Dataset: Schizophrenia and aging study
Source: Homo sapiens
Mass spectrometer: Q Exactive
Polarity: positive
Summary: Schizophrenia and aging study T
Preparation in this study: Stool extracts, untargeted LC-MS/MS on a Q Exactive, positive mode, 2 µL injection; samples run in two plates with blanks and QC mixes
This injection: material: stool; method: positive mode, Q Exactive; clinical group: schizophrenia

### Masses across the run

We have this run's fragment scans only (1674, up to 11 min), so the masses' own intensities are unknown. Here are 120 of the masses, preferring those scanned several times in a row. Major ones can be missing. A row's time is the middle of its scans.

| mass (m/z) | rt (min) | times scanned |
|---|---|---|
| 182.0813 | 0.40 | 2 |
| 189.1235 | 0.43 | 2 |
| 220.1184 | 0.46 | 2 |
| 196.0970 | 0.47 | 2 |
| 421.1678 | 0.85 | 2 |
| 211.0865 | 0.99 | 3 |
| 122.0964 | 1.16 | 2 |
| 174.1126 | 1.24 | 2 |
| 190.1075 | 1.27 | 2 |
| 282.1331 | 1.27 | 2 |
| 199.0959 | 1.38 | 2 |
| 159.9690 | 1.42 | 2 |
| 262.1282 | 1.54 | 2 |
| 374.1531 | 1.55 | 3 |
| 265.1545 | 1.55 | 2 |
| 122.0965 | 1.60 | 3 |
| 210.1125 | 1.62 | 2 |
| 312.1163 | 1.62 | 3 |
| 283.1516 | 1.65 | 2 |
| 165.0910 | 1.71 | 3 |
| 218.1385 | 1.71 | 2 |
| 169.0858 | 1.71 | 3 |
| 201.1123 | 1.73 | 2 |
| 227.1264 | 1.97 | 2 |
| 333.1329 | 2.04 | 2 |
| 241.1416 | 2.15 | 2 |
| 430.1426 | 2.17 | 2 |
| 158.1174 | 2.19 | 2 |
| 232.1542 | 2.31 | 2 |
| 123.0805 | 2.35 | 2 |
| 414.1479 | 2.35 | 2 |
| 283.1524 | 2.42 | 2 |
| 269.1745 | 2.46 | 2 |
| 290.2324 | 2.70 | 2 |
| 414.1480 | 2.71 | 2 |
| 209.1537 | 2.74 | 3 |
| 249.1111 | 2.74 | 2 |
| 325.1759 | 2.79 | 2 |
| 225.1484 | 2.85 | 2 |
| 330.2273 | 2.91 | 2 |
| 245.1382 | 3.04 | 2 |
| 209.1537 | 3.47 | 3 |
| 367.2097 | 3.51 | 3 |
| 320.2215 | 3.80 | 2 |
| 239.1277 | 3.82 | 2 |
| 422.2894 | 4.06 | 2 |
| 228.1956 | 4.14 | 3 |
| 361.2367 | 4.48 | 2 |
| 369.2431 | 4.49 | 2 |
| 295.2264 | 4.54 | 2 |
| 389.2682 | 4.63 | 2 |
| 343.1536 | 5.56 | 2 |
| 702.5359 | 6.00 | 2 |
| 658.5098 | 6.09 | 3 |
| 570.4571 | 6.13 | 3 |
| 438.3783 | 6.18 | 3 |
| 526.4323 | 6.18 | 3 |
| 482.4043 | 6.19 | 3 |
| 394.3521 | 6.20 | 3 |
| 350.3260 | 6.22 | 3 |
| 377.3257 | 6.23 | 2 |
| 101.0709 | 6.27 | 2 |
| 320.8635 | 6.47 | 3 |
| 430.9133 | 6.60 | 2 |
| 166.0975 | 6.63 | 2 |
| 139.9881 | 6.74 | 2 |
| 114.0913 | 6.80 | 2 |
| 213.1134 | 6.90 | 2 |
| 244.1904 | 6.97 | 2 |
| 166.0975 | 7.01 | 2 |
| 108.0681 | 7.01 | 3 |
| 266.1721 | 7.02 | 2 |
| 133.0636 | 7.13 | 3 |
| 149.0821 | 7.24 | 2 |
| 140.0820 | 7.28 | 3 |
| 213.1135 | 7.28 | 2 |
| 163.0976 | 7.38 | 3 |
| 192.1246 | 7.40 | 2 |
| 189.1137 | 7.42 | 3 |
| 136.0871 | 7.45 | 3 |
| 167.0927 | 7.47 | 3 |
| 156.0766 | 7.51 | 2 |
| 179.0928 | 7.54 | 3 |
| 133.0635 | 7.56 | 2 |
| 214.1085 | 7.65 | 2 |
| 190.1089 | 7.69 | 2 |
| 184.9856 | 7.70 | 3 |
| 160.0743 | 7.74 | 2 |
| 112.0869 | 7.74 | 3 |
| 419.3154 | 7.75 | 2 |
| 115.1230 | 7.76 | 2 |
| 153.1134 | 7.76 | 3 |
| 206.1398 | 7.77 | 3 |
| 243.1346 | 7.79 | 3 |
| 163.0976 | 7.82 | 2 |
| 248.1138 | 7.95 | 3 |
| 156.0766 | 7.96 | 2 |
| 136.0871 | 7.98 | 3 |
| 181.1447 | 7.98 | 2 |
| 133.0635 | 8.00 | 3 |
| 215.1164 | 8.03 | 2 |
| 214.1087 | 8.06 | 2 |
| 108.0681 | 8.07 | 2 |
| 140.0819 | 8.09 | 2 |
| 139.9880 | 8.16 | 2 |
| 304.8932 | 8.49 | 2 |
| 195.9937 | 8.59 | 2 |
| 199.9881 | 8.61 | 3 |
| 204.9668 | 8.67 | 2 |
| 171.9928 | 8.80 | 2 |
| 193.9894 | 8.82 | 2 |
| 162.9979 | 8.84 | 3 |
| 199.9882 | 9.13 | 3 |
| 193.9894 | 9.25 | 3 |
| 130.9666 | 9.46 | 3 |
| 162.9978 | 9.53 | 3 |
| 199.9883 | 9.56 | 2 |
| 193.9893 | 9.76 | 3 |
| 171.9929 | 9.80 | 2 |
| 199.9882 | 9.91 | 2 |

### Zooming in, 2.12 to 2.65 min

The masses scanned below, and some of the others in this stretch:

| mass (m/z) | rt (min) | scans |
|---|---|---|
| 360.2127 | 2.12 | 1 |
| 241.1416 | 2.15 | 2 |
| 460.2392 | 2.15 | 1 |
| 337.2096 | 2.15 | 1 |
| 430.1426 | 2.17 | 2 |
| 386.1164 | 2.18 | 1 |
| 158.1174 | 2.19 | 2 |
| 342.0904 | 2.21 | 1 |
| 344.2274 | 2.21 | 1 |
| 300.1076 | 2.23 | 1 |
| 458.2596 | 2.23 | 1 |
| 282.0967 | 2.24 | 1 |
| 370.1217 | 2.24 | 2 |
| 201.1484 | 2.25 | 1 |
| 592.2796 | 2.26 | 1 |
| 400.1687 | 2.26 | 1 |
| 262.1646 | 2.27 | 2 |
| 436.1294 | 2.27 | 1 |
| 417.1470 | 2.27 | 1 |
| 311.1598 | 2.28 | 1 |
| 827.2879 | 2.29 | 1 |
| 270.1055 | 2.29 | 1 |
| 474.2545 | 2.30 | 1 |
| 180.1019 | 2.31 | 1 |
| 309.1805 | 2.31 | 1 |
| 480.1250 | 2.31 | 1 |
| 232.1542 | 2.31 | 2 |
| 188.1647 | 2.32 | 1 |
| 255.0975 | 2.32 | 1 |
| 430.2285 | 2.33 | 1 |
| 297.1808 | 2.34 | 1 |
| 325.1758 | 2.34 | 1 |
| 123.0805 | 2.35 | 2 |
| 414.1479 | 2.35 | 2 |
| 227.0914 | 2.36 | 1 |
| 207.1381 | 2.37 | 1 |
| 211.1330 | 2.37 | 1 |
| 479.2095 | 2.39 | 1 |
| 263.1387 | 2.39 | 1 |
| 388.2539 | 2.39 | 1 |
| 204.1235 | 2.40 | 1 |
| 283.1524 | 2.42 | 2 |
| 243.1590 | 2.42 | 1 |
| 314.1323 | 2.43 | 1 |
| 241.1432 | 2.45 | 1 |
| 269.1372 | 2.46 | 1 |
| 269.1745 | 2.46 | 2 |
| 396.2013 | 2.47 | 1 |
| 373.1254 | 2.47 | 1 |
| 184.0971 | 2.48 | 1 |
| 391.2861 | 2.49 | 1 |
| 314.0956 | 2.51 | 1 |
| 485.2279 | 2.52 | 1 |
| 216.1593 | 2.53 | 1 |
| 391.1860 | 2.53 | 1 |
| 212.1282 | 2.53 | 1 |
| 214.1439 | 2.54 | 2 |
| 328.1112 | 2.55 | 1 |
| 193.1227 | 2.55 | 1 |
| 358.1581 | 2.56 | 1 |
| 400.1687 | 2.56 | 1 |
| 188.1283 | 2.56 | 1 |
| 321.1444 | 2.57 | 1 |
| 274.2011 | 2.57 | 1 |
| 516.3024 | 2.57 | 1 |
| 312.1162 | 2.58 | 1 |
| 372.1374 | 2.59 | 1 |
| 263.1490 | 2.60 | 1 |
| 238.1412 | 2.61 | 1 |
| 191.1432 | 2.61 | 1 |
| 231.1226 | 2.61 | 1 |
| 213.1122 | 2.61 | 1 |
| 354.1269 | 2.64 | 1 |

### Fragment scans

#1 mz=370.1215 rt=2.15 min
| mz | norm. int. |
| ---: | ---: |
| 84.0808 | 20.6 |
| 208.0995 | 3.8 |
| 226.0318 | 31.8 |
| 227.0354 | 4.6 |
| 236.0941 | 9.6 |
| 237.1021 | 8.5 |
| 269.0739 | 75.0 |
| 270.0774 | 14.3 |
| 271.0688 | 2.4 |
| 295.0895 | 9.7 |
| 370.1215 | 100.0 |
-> Ion C19H20N3O3S+, likely [M+H]+ of C19H19N3O3S; structure open. Likely class: Benzothiazepines.
Fragment ions:
  84.0808 = C5H10N+
  226.0318 = C13H8NOS+
  236.0941 = C15H12N2O+•
  237.1021 = C15H13N2O+
  269.0739 = C15H13N2OS+
  295.0895 = C17H15N2OS+ (loss of C2H5NO2)
  370.1215 = C19H20N3O3S+ precursor
Chance of each structure for C19H19N3O3S [M+H]+:
  O=C(O)CN1CCN(C2=Nc3ccc(O)cc3Sc3ccccc32)CC1 (in silico) (0.20)
  other (0.80)

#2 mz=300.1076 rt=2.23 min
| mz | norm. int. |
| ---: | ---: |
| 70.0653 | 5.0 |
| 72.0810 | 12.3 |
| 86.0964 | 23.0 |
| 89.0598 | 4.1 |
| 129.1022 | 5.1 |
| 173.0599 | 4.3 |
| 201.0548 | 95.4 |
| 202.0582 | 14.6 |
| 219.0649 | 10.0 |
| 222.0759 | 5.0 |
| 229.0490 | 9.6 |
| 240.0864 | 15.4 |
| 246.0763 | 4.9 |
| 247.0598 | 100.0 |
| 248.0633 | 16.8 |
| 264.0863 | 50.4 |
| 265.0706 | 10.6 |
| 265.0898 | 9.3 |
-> The ion is C13H18NO7+.
Fragment ions:
  70.0653 = C4H8N+
  72.0810 = C4H10N+
  86.0964 = C5H12N+
  89.0598 = C4H9O2+
  173.0599 = C11H9O2+
  201.0548 = C12H9O3+
  219.0649 = C12H11O4+
  222.0759 = C11H12NO4+ (loss of C2H6O3)
  229.0490 = C13H9O4+
  240.0864 = C11H14NO5+ (loss of C2H4O2)
  246.0763 = C13H12NO4+ (loss of 3 H2O)
  247.0598 = C13H11O5+ (loss of 2 H2O + NH3)
  264.0863 = C13H14NO5+ (loss of 2 H2O)
  265.0706 = C13H13O6+ (loss of H2O + NH3)

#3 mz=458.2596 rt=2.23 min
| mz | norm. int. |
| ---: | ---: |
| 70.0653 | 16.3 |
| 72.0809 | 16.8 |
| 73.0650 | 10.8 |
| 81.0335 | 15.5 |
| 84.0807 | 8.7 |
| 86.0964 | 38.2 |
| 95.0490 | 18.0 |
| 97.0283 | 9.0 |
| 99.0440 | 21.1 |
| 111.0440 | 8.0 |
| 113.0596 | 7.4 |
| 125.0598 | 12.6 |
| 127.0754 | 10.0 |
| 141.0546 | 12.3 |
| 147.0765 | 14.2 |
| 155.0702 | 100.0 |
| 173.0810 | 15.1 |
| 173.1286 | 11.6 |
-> The ion is C19H40NO11+. Likely class: Organooxygen compounds.
Fragment ions:
  73.0650 = C4H9O+
  81.0335 = C5H5O+
  95.0490 = C6H7O+
  97.0283 = C5H5O2+
  99.0440 = C5H7O2+
  111.0440 = C6H7O2+
  113.0596 = C6H9O2+
  125.0598 = C7H9O2+
  127.0754 = C7H11O2+
  141.0546 = C7H9O3+
  155.0702 = C8H11O3+
  173.0810 = C8H13O4+

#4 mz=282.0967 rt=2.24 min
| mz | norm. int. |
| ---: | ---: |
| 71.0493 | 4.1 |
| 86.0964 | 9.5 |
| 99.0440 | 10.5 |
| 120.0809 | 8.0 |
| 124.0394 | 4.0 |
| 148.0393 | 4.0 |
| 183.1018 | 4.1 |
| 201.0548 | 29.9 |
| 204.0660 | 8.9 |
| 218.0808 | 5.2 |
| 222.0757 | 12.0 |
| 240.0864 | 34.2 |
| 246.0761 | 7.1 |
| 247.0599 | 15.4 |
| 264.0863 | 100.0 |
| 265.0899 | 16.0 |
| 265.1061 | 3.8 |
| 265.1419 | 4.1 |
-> Ion C13H16NO6+, likely [M+H]+ of C13H15NO6; structure open.
Fragment ions:
  71.0493 = C4H7O+
  86.0964 = C5H12N+
  99.0440 = C5H7O2+
  120.0809 = C8H10N+
  124.0394 = C6H6NO2+
  148.0393 = C8H6NO2+
  183.1018 = C10H15O3+ (loss of C3HNO3)
  201.0548 = C12H9O3+
  204.0660 = C11H10NO3+ (loss of C2H6O3)
  218.0808 = C12H12NO3+ (loss of CH2O2 + H2O)
  222.0757 = C11H12NO4+ (loss of C2H4O2)
  240.0864 = C11H14NO5+ (loss of C2H2O)
  246.0761 = C13H12NO4+ (loss of 2 H2O)
  247.0599 = C13H11O5+ (loss of H2O + NH3)
  264.0863 = C13H14NO5+ (loss of H2O)

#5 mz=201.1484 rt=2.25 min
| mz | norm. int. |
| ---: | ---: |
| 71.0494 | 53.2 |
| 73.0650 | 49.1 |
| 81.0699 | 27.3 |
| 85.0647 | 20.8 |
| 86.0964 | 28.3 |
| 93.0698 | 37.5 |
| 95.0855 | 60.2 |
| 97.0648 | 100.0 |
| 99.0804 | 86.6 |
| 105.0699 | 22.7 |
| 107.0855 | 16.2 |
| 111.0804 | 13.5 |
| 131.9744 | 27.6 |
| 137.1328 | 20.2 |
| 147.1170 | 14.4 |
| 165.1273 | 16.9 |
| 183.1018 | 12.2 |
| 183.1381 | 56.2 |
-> Formula only (level 4): ion C11H21O3+; adduct uncertain.
Fragment ions:
  71.0494 = C4H7O+
  73.0650 = C4H9O+
  81.0699 = C6H9+
  85.0647 = C5H9O+
  93.0698 = C7H9+
  95.0855 = C7H11+
  97.0648 = C6H9O+
  99.0804 = C6H11O+
  105.0699 = C8H9+
  107.0855 = C8H11+
  111.0804 = C7H11O+ (loss of C4H10O2)
  137.1328 = C10H17+ (loss of CH2O2 + H2O)
  147.1170 = C11H15+ (loss of 3 H2O)
  165.1273 = C11H17O+ (loss of 2 H2O)
  183.1381 = C11H19O2+ (loss of H2O)

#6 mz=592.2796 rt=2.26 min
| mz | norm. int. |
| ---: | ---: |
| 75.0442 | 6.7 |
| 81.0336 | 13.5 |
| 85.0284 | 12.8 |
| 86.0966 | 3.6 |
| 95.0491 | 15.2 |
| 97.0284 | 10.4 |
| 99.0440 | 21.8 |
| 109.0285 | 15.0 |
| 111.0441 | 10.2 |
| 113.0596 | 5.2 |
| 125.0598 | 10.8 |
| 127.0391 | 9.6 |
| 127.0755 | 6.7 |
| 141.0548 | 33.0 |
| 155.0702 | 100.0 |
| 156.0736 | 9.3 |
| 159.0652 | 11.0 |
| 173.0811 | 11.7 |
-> Ion C23H46NO16+, likely [M+NH4]+ of C23H42O16; structure open. Likely class: Organooxygen compounds.
Fragment ions:
  75.0442 = C3H7O2+
  81.0336 = C5H5O+
  85.0284 = C4H5O2+
  95.0491 = C6H7O+
  97.0284 = C5H5O2+
  99.0440 = C5H7O2+
  109.0285 = C6H5O2+
  111.0441 = C6H7O2+
  113.0596 = C6H9O2+
  125.0598 = C7H9O2+
  127.0391 = C6H7O3+
  127.0755 = C7H11O2+
  141.0548 = C7H9O3+
  155.0702 = C8H11O3+
  159.0652 = C7H11O4+
  173.0811 = C8H13O4+

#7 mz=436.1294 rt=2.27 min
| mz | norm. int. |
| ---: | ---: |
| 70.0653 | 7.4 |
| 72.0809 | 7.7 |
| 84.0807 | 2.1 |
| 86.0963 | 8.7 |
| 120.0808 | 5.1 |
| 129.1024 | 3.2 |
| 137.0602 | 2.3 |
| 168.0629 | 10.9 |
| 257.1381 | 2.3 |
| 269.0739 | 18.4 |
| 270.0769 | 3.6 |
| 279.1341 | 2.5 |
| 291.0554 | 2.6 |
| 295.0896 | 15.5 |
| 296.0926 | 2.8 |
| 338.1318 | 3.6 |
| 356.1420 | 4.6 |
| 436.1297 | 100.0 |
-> Ion C21H23N3NaO4S+, likely [M+Na]+ of C21H23N3O4S; structure open. Likely class: Benzothiazepines. Another ion of the same compound would help confirm this.
Fragment ions:
  70.0653 = C4H8N+
  72.0809 = C4H10N+
  84.0807 = C5H10N+
  86.0963 = C5H12N+
  120.0808 = C8H10N+
  129.1024 = C6H13N2O+
  137.0602 = C8H9O2+
  168.0629 = C6H11NNaO3+
  269.0739 = C15H13N2OS+
  279.1341 = C14H19N2O4+
  291.0554 = C15H12N2NaOS+
  295.0896 = C17H15N2OS+
  338.1318 = C19H20N3OS+ (loss of C2H3NaO3)
  356.1420 = C19H22N3O2S+ (loss of C2HNaO2)
  436.1297 = C21H23N3NaO4S+ precursor

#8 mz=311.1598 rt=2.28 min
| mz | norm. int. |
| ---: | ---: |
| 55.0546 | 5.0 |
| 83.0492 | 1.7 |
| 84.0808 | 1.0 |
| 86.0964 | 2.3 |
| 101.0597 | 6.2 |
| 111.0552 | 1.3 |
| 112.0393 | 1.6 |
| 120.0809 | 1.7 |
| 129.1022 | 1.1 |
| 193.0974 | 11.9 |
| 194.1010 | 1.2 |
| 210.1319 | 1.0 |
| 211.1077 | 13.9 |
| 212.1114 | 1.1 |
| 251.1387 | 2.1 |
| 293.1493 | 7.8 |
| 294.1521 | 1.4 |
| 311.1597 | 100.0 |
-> Ion formula probably C15H23N2O5+.
Fragment ions:
  55.0546 = C4H7+
  83.0492 = C5H7O+
  84.0808 = C5H10N+
  86.0964 = C5H12N+
  101.0597 = C5H9O2+
  111.0552 = C5H7N2O+
  112.0393 = C5H6NO2+
  120.0809 = C8H10N+
  129.1022 = C6H13N2O+
  193.0974 = C10H13N2O2+
  211.1077 = C10H15N2O3+
  251.1387 = C13H19N2O3+ (loss of C2H4O2)
  293.1493 = C15H21N2O4+ (loss of H2O)
  311.1597 = C15H23N2O5+ precursor
Chance of each structure for C15H22N2O5 [M+H]+:
  5-[[3-(4-carboxybutoxy)-2-pyridinyl]amino]pentanoic acid, O=C(O)CCCCNc1ncccc1OCCCCC(=O)O (0.31)
  O=C(O)CCCCN(CCCCC(=O)O)c1ncccc1O (in silico) (0.03)
  other (0.66)

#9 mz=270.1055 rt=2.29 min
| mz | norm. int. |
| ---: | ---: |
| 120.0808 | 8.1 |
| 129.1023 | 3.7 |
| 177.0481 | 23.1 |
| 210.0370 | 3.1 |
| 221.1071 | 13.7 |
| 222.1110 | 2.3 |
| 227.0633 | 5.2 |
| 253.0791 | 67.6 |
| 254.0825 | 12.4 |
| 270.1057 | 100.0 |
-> The ion is C15H16N3S+.
Fragment ions:
  120.0808 = C8H10N+
  177.0481 = C9H9N2S+ (loss of C6H7N)
  210.0370 = C13H8NS+ (loss of C2H8N2)
  221.1071 = C15H13N2+ (loss of H3NS)
  227.0633 = C13H11N2S+ (loss of C2H5N)
  253.0791 = C15H13N2S+ (loss of NH3)
  270.1057 = C15H16N3S+ precursor

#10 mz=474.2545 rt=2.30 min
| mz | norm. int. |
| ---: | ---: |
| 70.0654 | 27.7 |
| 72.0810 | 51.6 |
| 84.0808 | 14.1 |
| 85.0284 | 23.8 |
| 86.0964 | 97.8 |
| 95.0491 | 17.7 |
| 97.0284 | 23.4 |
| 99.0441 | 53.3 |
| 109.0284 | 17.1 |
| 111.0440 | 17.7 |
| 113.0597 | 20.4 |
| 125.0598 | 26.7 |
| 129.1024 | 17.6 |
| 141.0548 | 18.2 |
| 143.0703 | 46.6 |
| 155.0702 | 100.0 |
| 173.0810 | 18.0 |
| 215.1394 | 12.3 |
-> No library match. Tentative formulas, best first: C19H40NO12+ 0.69. If C19H40NO12+: fragments: 173.0810 C8H13O4+, 155.0702 C8H11O3+, 143.0703 C7H11O3+, 141.0548 C7H9O3+, 125.0598 C7H9O2+, 113.0597 C6H9O2+, 111.0440 C6H7O2+, 109.0284 C6H5O2+, 99.0441 C5H7O2+, 97.0284 C5H5O2+, 95.0491 C6H7O+, 85.0284 C4H5O2+.

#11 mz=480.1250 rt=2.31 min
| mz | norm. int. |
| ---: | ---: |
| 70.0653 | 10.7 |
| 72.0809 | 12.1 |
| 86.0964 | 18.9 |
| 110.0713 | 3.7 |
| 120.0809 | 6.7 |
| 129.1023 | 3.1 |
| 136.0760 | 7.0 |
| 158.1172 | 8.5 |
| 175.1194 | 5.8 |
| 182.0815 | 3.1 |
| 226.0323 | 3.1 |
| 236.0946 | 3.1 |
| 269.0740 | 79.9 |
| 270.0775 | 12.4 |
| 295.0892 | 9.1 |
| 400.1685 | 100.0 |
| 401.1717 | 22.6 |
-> Ion C21H26N3O6S2+, likely [M+H]+ of C21H25N3O6S2; structure open.
Fragment ions:
  70.0653 = C4H8N+
  72.0809 = C4H10N+
  86.0964 = C5H12N+
  120.0809 = C8H10N+
  136.0760 = C8H10NO+
  158.1172 = C8H16NO2+
  269.0740 = C15H13N2OS+
  295.0892 = C17H15N2OS+
  400.1685 = C21H26N3O3S+ (loss of SO3)
Chance of each structure for C21H25N3O6S2 [M+H]+:
  O=S(=O)(O)Oc1ccc2c(c1)Sc1ccccc1C(N1CCN(CCOCCO)CC1)=N2 (in silico) (0.20)
  other (0.80)

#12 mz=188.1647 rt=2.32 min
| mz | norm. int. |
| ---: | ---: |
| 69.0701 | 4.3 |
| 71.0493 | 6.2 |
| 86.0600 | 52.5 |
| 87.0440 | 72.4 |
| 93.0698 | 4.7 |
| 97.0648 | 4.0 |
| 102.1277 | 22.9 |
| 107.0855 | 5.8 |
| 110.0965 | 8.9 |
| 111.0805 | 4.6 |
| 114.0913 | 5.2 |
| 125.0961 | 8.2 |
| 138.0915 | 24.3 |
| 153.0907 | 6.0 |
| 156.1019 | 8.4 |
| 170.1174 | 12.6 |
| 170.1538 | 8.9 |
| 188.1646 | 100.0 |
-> Ion C10H22NO2+, likely [M+H]+ of C10H21NO2; structure open.
Fragment ions:
  69.0701 = C5H9+
  71.0493 = C4H7O+
  86.0600 = C4H8NO+
  87.0440 = C4H7O2+
  93.0698 = C7H9+
  97.0648 = C6H9O+
  102.1277 = C6H16N+ (loss of C4H6O2)
  107.0855 = C8H11+
  110.0965 = C7H12N+
  111.0805 = C7H11O+
  114.0913 = C6H12NO+ (loss of C4H10O)
  125.0961 = C8H13O+
  170.1538 = C10H20NO+ (loss of H2O)
  188.1646 = C10H22NO2+ precursor
Chance of each structure for C10H21NO2 [M+H]+:
  4-(hexylamino)butanoic acid, CCCCCCNCCCC(=O)O (0.15)
  other (0.85)

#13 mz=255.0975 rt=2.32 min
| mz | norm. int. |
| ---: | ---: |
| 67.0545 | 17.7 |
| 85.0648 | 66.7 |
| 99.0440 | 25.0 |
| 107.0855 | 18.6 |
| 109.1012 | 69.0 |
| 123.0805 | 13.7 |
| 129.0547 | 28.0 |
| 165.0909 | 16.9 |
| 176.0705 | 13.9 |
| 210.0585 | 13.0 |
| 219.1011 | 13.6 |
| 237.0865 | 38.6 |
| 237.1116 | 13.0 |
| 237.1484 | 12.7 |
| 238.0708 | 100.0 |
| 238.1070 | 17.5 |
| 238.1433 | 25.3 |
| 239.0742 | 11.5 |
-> The ion is C11H15N2O5+.
Fragment ions:
  67.0545 = C5H7+
  85.0648 = C5H9O+
  99.0440 = C5H7O2+
  107.0855 = C8H11+
  109.1012 = C8H13+
  123.0805 = C8H11O+
  129.0547 = C6H9O3+
  165.0909 = C10H13O2+ (loss of CH2N2O3)
  176.0705 = C10H10NO2+ (loss of CH5NO3)
  237.0865 = C11H13N2O4+ (loss of H2O)
  238.0708 = C11H12NO5+ (loss of NH3)

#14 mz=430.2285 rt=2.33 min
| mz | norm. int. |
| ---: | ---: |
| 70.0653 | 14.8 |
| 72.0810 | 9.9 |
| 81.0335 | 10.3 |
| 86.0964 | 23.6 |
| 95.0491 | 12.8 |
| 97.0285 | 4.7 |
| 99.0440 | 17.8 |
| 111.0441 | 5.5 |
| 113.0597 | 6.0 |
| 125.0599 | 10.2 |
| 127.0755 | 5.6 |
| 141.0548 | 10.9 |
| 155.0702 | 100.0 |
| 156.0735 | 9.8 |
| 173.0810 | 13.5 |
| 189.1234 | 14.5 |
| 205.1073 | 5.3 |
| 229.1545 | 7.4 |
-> The ion is C17H36NO11+. Likely class: Organooxygen compounds.
Fragment ions:
  81.0335 = C5H5O+
  95.0491 = C6H7O+
  97.0285 = C5H5O2+
  99.0440 = C5H7O2+
  111.0441 = C6H7O2+
  113.0597 = C6H9O2+
  125.0599 = C7H9O2+
  127.0755 = C7H11O2+
  141.0548 = C7H9O3+
  155.0702 = C8H11O3+
  173.0810 = C8H13O4+
  205.1073 = C9H17O5+

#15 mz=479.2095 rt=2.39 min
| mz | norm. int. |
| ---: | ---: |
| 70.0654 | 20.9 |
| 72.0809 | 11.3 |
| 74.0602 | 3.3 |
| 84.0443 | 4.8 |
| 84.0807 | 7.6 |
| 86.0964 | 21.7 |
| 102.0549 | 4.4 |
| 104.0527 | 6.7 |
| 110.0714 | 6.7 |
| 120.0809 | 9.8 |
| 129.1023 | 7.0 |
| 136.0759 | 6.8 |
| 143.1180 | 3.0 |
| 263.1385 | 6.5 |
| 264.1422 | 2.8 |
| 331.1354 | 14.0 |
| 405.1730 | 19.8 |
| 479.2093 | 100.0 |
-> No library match. Tentative formulas, best first: C17H31N6O10+ 0.09. Low-mass fragments fit 143.1180 C7H15N2O+, 136.0759 C8H10NO+, 129.1023 C6H13N2O+, 120.0809 C8H10N+, 110.0714 C5H8N3+, 102.0549 C4H8NO2+, 86.0964 C5H12N+, 84.0807 C5H10N+, 84.0443 C4H6NO+, 74.0602 C3H8NO+, 72.0809 C4H10N+, 70.0654 C4H8N+.

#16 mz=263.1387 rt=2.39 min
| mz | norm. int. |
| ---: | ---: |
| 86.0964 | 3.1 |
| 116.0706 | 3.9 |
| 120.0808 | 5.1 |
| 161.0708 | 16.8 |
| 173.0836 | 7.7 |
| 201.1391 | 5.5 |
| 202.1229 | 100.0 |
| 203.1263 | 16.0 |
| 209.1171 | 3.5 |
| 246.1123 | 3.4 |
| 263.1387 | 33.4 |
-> Ion formula probably C14H19N2O3+.
Fragment ions:
  120.0808 = C8H10N+
  161.0708 = C9H9N2O+
  201.1391 = C13H17N2+ (loss of CH2O3)
  202.1229 = C13H16NO+ (loss of CH3NO2)
  263.1387 = C14H19N2O3+ precursor

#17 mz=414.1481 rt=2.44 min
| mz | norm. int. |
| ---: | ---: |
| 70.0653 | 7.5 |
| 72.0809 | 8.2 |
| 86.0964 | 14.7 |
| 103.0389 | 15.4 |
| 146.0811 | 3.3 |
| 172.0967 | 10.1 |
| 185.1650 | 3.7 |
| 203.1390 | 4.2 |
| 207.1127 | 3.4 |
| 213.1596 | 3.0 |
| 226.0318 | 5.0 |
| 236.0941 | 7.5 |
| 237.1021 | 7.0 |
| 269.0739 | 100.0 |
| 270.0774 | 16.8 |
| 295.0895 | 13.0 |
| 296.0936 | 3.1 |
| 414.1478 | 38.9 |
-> Comes out with scan 7, and the two masses fit one molecule, C21H23N3O4S, as [M+Na]+ there and [M+H]+ here. The ion is then C21H24N3O4S+.
Fragment ions:
  70.0653 = C4H8N+
  72.0809 = C4H10N+
  86.0964 = C5H12N+
  103.0389 = C4H7O3+
  172.0967 = C8H14NO3+
  226.0318 = C13H8NOS+
  237.1021 = C15H13N2O+
  269.0739 = C15H13N2OS+
  295.0895 = C17H15N2OS+
  414.1478 = C21H24N3O4S+ precursor
Chance of each structure for C21H23N3O4S [M+H]+:
  O=C(O)COCCN1CCN(C2=Nc3ccc(O)cc3Sc3ccccc32)CC1 (in silico) (0.07)
  O=C(O)COCCN1CCN(C2=Nc3ccccc3Sc3ccc(O)cc32)CC1 (in silico) (0.03)
  O=C(O)COCCN1CCN(C2=Nc3cccc(O)c3Sc3ccccc32)CC1 (in silico) (0.03)
  other (0.87)

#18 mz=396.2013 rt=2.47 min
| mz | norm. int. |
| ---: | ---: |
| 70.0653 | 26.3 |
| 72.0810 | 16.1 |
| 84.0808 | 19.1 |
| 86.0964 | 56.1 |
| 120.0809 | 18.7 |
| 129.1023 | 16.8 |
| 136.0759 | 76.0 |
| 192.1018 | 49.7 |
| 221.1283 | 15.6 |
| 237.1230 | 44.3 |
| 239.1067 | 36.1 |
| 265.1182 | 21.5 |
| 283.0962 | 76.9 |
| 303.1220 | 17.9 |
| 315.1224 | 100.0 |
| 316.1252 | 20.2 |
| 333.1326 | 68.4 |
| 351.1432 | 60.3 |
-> Ion formula probably C20H30NO7+.
Fragment ions:
  192.1018 = C11H14NO2+
  283.0962 = C17H15O4+
  303.1220 = C17H19O5+
  315.1224 = C18H19O5+
  333.1326 = C18H21O6+
  351.1432 = C18H23O7+ (loss of C2H7N)

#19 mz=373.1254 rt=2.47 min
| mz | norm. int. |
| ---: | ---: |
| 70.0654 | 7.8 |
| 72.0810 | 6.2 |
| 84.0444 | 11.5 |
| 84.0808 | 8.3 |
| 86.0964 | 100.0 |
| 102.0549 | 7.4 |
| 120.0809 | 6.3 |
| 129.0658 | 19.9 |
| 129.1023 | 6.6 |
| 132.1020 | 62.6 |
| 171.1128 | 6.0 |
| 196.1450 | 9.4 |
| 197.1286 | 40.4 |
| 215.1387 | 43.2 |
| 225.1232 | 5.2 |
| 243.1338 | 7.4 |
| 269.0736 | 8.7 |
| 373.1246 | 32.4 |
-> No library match. No confident formula. Low-mass fragments fit 171.1128 C8H15N2O2+, 132.1020 C6H14NO2+, 129.1023 C6H13N2O+, 129.0658 C5H9N2O2+, 120.0809 C8H10N+, 102.0549 C4H8NO2+, 86.0964 C5H12N+, 84.0808 C5H10N+, 84.0444 C4H6NO+, 72.0810 C4H10N+, 70.0654 C4H8N+.

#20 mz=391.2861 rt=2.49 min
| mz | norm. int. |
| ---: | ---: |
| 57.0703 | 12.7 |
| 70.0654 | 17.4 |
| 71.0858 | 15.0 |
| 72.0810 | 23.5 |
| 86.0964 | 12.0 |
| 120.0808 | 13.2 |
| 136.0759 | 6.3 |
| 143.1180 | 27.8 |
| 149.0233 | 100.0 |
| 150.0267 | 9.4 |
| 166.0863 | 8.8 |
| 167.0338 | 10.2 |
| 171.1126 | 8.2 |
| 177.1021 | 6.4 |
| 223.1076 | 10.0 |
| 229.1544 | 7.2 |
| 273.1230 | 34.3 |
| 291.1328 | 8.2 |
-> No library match. No confident formula. Low-mass fragments fit 171.1126 C8H15N2O2+, 166.0863 C9H12NO2+, 143.1180 C7H15N2O+, 136.0759 C8H10NO+, 120.0808 C8H10N+, 86.0964 C5H12N+, 72.0810 C4H10N+, 71.0858 C5H11+, 70.0654 C4H8N+, 57.0703 C4H9+.

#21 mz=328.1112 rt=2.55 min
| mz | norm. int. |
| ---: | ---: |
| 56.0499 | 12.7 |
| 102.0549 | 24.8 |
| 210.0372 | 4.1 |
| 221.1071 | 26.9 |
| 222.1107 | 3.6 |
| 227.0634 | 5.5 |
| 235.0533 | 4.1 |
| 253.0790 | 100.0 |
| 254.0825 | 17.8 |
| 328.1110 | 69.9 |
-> Ion C17H18N3O2S+, likely [M+H]+ of C17H17N3O2S; structure open.
Fragment ions:
  56.0499 = C3H6N+
  102.0549 = C4H8NO2+
  210.0372 = C13H8NS+
  221.1071 = C15H13N2+
  227.0634 = C13H11N2S+
  235.0533 = C11H11N2O2S+ (loss of C6H7N)
  253.0790 = C15H13N2S+ (loss of C2H5NO2)
  328.1110 = C17H18N3O2S+ precursor
Chance of each structure for C17H17N3O2S [M+H]+:
  O=C(O)CNCCN=C1Nc2ccccc2Sc2ccccc21 (in silico) (0.12)
  other (0.88)

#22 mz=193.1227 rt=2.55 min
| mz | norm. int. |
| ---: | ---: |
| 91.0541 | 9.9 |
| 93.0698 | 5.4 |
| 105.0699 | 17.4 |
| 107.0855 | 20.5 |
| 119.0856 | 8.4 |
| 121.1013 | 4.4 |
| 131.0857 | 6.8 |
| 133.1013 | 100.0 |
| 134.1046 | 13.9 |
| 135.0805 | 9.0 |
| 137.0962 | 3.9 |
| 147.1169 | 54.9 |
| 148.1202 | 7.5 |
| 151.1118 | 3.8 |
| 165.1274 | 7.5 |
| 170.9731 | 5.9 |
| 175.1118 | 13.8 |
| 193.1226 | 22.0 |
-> The ion is C12H17O2+.
Fragment ions:
  91.0541 = C7H7+
  93.0698 = C7H9+
  105.0699 = C8H9+ (loss of C4H8O2)
  107.0855 = C8H11+ (loss of C4H6O2)
  119.0856 = C9H11+ (loss of C3H6O2)
  121.1013 = C9H13+ (loss of C3H4O2)
  131.0857 = C10H11+ (loss of C2H6O2)
  133.1013 = C10H13+ (loss of C2H4O2)
  135.0805 = C9H11O+ (loss of C3H6O)
  147.1169 = C11H15+ (loss of CH2O2)
  165.1274 = C11H17O+ (loss of CO)
  175.1118 = C12H15O+ (loss of H2O)
  193.1226 = C12H17O2+ precursor

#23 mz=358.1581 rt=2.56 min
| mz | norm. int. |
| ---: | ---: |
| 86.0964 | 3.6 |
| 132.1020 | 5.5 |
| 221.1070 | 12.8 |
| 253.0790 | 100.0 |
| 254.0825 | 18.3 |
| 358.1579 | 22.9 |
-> Ion C19H24N3O2S+, likely [M+H]+ of C19H23N3O2S; structure open.
Fragment ions:
  132.1020 = C6H14NO2+
  221.1070 = C15H13N2+
  253.0790 = C15H13N2S+
  358.1579 = C19H24N3O2S+ precursor
Chance of each structure for C19H23N3O2S [M+H]+:
  OCCN(CCO)CCN=C1Nc2ccccc2Sc2ccccc21 (in silico) (0.17)
  OCCOCCNCCN=C1Nc2ccccc2Sc2ccccc21 (in silico) (0.05)
  other (0.78)

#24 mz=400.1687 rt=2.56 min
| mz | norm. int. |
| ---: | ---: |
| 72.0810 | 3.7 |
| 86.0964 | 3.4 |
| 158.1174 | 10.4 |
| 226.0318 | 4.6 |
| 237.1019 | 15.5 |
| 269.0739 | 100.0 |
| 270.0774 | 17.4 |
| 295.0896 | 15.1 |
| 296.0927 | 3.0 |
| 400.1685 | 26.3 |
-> Tentatively 7-Hydroxy Quetiapine, OCCOCCN1CCN(C2=Nc3ccc(O)cc3Sc3ccccc32)CC1 (C21H25N3O3S, [M+H]+).
Fragment ions:
  158.1174 = C8H16NO2+
  226.0318 = C13H8NOS+
  237.1019 = C15H13N2O+
  269.0739 = C15H13N2OS+
  295.0896 = C17H15N2OS+
  400.1685 = C21H26N3O3S+ precursor
Chance of each structure for C21H25N3O3S [M+H]+:
  7-Hydroxy Quetiapine, OCCOCCN1CCN(C2=Nc3ccc(O)cc3Sc3ccccc32)CC1 (0.67)
  Quetiapine Sulfoxide, [O-][S+]1c2ccccc2N=C(N2CCN(CCOCCO)CC2)c2ccccc21 (0.06)
  OCCOCCN1CCN(C2=Nc3cc(O)ccc3Sc3ccccc32)CC1 (0.04)
  other (0.23)

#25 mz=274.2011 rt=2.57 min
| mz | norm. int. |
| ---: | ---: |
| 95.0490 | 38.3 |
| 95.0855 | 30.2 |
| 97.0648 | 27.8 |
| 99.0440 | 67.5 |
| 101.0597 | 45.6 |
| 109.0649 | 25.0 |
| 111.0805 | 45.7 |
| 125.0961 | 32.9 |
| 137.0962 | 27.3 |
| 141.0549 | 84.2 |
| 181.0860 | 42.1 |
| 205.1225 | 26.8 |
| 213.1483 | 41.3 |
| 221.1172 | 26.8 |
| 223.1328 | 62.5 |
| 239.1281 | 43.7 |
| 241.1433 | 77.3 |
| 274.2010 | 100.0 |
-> Ion C14H28NO4+, likely [M]+ of C14H28NO4; structure open. A better scan would help confirm this.
Fragment ions:
  95.0490 = C6H7O+
  95.0855 = C7H11+
  97.0648 = C6H9O+
  99.0440 = C5H7O2+
  101.0597 = C5H9O2+
  109.0649 = C7H9O+
  111.0805 = C7H11O+
  125.0961 = C8H13O+
  137.0962 = C9H13O+
  141.0549 = C7H9O3+
  213.1483 = C12H21O3+ (loss of C2H7NO)
  274.2010 = C14H28NO4+ precursor
Chance of each structure for C14H28NO4 [M]+:
  2-(8-carboxyoctanoyloxy)ethyl-trimethylazanium, C[N+](C)(C)CCOC(=O)CCCCCCCC(=O)O (in silico) (0.10)
  other (0.90)

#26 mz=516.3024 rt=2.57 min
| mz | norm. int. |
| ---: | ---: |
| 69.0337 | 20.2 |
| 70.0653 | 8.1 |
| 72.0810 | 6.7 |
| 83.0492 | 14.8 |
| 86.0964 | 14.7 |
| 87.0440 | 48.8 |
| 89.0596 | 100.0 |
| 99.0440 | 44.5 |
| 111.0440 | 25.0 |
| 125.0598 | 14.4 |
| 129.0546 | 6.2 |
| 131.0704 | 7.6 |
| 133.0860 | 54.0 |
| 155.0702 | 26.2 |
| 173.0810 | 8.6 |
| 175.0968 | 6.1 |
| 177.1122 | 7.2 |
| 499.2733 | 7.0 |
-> Ion formula probably C22H46NO12+.
Fragment ions:
  69.0337 = C4H5O+
  83.0492 = C5H7O+
  87.0440 = C4H7O2+
  89.0596 = C4H9O2+
  99.0440 = C5H7O2+
  111.0440 = C6H7O2+
  125.0598 = C7H9O2+
  129.0546 = C6H9O3+
  131.0704 = C6H11O3+
  133.0860 = C6H13O3+
  155.0702 = C8H11O3+
  173.0810 = C8H13O4+
  175.0968 = C8H15O4+
  177.1122 = C8H17O4+
Chance of each structure for C22H42O12 [M+NH4]+:
  OCCOCCOCCOCCOC1COC2C(OCCOCCOCCOCCO)COC12 (0.28)
  O=C(CCCCC(=O)OCCOCCOCCOCCO)OCCOCCOCCOCCO (0.06)
  OCCOCCOCCOCCOCCOC1COC2C(OCCOCCOCCO)COC12 (in silico) (0.03)
  other (0.63)

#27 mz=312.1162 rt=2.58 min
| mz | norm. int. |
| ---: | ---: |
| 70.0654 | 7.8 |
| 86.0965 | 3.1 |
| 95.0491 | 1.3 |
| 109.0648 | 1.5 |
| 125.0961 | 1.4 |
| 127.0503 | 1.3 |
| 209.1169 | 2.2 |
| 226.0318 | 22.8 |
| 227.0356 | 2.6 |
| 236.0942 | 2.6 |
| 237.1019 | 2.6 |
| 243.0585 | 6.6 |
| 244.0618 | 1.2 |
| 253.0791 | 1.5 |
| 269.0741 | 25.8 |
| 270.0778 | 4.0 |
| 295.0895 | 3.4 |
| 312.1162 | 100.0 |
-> [M+H]+ of C17H17N3OS; a weak lead is 6-piperazin-1-ylbenzo[b][1,4]benzothiazepin-2-ol, Oc1ccc2c(c1)Sc1ccccc1C(N1CCNCC1)=N2 or something close to it. Likely class: Benzothiazepines.
Fragment ions:
  70.0654 = C4H8N+
  86.0965 = C5H12N+
  95.0491 = C6H7O+
  109.0648 = C7H9O+
  125.0961 = C8H13O+
  226.0318 = C13H8NOS+ (loss of C4H10N2)
  236.0942 = C15H12N2O+•
  237.1019 = C15H13N2O+ (loss of C2H5NS)
  243.0585 = C13H11N2OS+ (loss of C4H7N)
  253.0791 = C15H13N2S+ (loss of C2H5NO)
  269.0741 = C15H13N2OS+ (loss of C2H5N)
  295.0895 = C17H15N2OS+ (loss of NH3)
  312.1162 = C17H18N3OS+ precursor
Chance of each structure for C17H17N3OS [M+H]+:
  6-piperazin-1-ylbenzo[b][1,4]benzothiazepin-2-ol, Oc1ccc2c(c1)Sc1ccccc1C(N1CCNCC1)=N2 (0.37)
  6-piperazin-1-ylbenzo[b][1,4]benzothiazepin-9-ol, Oc1ccc2c(c1)Sc1ccccc1N=C2N1CCNCC1 (0.05)
  other (0.58)

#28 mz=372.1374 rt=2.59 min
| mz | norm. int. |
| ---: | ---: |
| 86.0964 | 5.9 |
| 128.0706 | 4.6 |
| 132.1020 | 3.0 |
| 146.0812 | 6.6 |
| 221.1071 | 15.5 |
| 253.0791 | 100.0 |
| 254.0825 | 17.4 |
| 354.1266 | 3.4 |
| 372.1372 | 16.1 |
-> Ion C19H22N3O3S+, likely [M+H]+ of C19H21N3O3S; structure open.
Fragment ions:
  86.0964 = C5H12N+
  128.0706 = C6H10NO2+
  146.0812 = C6H12NO3+
  221.1071 = C15H13N2+
  253.0791 = C15H13N2S+
  372.1372 = C19H22N3O3S+ precursor

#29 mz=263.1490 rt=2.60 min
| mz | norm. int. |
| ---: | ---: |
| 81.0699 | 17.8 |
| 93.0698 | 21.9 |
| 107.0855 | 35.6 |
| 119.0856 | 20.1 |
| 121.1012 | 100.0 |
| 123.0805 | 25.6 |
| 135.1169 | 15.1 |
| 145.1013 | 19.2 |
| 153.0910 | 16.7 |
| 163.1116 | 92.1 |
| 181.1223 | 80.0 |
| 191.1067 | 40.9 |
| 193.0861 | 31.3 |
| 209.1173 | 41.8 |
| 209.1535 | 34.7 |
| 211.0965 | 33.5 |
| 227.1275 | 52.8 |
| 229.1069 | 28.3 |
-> Ion C12H23O6+, likely [M+H]+ of C12H22O6; structure open.
Fragment ions:
  81.0699 = C6H9+
  93.0698 = C7H9+
  107.0855 = C8H11+
  119.0856 = C9H11+
  121.1012 = C9H13+
  123.0805 = C8H11O+
  135.1169 = C10H15+
  145.1013 = C11H13+
  153.0910 = C9H13O2+
  163.1116 = C11H15O+
  181.1223 = C11H17O2+
  191.1067 = C12H15O2+
  193.0861 = C11H13O3+
  209.1173 = C12H17O3+ (loss of 3 H2O)
  211.0965 = C11H15O4+
  227.1275 = C12H19O4+ (loss of 2 H2O)
  229.1069 = C11H17O5+

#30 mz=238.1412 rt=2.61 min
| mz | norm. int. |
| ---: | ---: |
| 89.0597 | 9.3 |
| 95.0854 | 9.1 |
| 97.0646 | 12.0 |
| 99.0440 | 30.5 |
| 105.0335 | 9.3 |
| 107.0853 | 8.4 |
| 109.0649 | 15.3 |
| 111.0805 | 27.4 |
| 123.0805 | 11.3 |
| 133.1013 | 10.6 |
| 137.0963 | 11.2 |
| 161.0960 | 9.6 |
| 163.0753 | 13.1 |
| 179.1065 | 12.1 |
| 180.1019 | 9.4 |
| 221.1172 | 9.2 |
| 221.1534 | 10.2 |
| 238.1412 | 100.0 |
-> The ion is C11H21NNaO3+. Another ion of the same compound would help confirm this.
Fragment ions:
  95.0854 = C7H11+
  97.0646 = C6H9O+
  99.0440 = C5H7O2+
  105.0335 = C7H5O+
  107.0853 = C8H11+
  109.0649 = C7H9O+
  111.0805 = C7H11O+
  123.0805 = C8H11O+
  133.1013 = C10H13+
  137.0963 = C9H13O+
  161.0960 = C11H13O+
  179.1065 = C11H15O2+
  238.1412 = C11H21NNaO3+ precursor

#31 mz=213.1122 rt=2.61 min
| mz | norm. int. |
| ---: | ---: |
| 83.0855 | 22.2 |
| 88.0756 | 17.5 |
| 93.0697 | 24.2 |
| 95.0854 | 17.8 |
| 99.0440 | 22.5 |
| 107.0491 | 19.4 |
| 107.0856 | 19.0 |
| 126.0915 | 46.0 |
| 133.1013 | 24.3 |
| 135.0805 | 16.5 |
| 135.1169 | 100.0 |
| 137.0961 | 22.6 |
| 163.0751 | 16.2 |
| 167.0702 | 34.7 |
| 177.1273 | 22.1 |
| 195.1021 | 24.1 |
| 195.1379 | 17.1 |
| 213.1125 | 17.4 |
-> Ion C11H17O4+, likely [M+H]+ of C11H16O4; structure open.
Fragment ions:
  83.0855 = C6H11+
  93.0697 = C7H9+
  95.0854 = C7H11+
  99.0440 = C5H7O2+
  107.0491 = C7H7O+
  107.0856 = C8H11+
  133.1013 = C10H13+ (loss of CH4O4)
  135.0805 = C9H11O+ (loss of C2H6O3)
  135.1169 = C10H15+ (loss of CH2O4)
  137.0961 = C9H13O+ (loss of C2H4O3)
  163.0751 = C10H11O2+
  167.0702 = C9H11O3+ (loss of C2H6O)
  195.1021 = C11H15O3+ (loss of H2O)
  213.1125 = C11H17O4+ precursor
Chance of each structure for C11H16O4 [M+H]+:
  4-(3-hydroxypropyl)-2,6-dimethoxyphenol, COc1cc(CCCO)cc(OC)c1O (0.15)
  other (0.85)

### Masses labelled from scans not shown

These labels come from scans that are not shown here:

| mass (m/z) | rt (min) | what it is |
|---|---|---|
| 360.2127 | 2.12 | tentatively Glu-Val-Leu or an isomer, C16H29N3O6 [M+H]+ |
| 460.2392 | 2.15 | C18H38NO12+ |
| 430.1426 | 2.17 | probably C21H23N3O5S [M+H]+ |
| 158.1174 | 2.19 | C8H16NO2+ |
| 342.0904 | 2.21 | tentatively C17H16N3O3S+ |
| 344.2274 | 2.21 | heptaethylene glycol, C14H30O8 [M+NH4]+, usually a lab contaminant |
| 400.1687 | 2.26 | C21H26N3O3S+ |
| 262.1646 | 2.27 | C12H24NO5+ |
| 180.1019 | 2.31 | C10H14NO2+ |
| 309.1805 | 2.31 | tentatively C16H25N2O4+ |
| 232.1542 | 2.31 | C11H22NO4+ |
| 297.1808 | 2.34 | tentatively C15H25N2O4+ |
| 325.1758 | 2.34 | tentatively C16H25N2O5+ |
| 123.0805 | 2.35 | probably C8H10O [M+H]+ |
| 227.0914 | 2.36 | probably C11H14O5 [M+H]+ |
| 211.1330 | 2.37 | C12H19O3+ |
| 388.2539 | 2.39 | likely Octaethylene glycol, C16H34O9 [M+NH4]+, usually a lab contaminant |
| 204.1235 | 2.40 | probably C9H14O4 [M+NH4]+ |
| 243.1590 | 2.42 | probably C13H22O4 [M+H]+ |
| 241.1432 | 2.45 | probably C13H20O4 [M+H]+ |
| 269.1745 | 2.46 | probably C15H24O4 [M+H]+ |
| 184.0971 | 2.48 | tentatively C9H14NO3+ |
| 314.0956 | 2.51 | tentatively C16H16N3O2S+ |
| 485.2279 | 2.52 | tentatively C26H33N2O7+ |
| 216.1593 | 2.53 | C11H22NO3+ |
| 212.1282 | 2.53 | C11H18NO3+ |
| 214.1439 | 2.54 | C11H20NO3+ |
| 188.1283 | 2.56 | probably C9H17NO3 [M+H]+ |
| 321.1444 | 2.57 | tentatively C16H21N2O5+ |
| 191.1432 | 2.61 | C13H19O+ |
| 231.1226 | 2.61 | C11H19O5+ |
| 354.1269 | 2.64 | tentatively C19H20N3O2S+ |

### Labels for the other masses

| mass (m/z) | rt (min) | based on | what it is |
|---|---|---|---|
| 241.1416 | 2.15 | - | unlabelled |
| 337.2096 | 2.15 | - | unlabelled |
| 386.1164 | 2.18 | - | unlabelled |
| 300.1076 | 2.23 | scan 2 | C13H18NO7+ |
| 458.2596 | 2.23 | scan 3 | C19H40NO11+ |
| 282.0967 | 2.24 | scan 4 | probably C13H15NO6 [M+H]+ |
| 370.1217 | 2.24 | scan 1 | probably C19H19N3O3S [M+H]+ |
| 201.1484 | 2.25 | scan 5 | C11H21O3+ |
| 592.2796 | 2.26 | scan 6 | probably C23H42O16 [M+NH4]+ |
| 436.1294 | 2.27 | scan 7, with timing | probably [M+Na]+ of the molecule that gives 414.1479 (C21H23N3O4S) |
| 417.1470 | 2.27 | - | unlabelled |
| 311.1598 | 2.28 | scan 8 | tentatively C15H23N2O5+ |
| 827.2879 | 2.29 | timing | probably [2M+H]+ of the molecule that gives 414.1479 (C21H23N3O4S) |
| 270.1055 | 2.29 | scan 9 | C15H16N3S+ |
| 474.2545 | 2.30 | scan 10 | unlabelled |
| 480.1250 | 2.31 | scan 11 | probably C21H25N3O6S2 [M+H]+ |
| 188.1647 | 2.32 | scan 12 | probably C10H21NO2 [M+H]+ |
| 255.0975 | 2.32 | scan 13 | C11H15N2O5+ |
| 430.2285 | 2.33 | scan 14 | C17H36NO11+ |
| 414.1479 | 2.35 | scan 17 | probably C21H23N3O4S [M+H]+ |
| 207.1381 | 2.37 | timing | probably [M+H-2H2O]+ of the molecule that gives 243.1590 (C13H22O4) |
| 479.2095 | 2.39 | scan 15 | unlabelled |
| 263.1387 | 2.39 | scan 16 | tentatively C14H19N2O3+ |
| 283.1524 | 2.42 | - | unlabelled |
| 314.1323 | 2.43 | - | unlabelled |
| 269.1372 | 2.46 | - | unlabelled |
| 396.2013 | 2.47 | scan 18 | tentatively C20H30NO7+ |
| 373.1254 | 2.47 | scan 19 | unlabelled |
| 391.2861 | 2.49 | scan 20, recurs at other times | unlabelled (perhaps background, or a peak's tail) |
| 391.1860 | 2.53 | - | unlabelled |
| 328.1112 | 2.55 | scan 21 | probably C17H17N3O2S [M+H]+ |
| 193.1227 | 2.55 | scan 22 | C12H17O2+ |
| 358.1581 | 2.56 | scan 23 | probably C19H23N3O2S [M+H]+ |
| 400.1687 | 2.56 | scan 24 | tentatively 7-Hydroxy Quetiapine, C21H25N3O3S [M+H]+ |
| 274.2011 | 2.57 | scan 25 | probably C14H28NO4 [M]+ |
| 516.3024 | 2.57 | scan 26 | tentatively C22H46NO12+, in a PEG-type series, so probably a contaminant |
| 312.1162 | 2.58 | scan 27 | tentatively 6-piperazin-1-ylbenzo[b][1,4]benzothiazepin-2-ol or an isomer, C17H17N3OS [M+H]+ |
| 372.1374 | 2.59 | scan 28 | probably C19H21N3O3S [M+H]+ |
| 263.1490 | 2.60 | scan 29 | probably C12H22O6 [M+H]+ |
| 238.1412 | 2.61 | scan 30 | probably C11H21NNaO3+ |
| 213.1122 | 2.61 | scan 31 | probably C11H16O4 [M+H]+ |

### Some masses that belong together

- At 2.35 min, 3 masses probably come from one molecule, C21H23N3O4S: 414.1479 [M+H]+, 436.1294 [M+Na]+ and 827.2879 [2M+H]+.
- At 2.42 min, 2 masses probably come from one molecule, C13H22O4: 243.1590 [M+H]+ and 207.1381 [M+H-2H2O]+.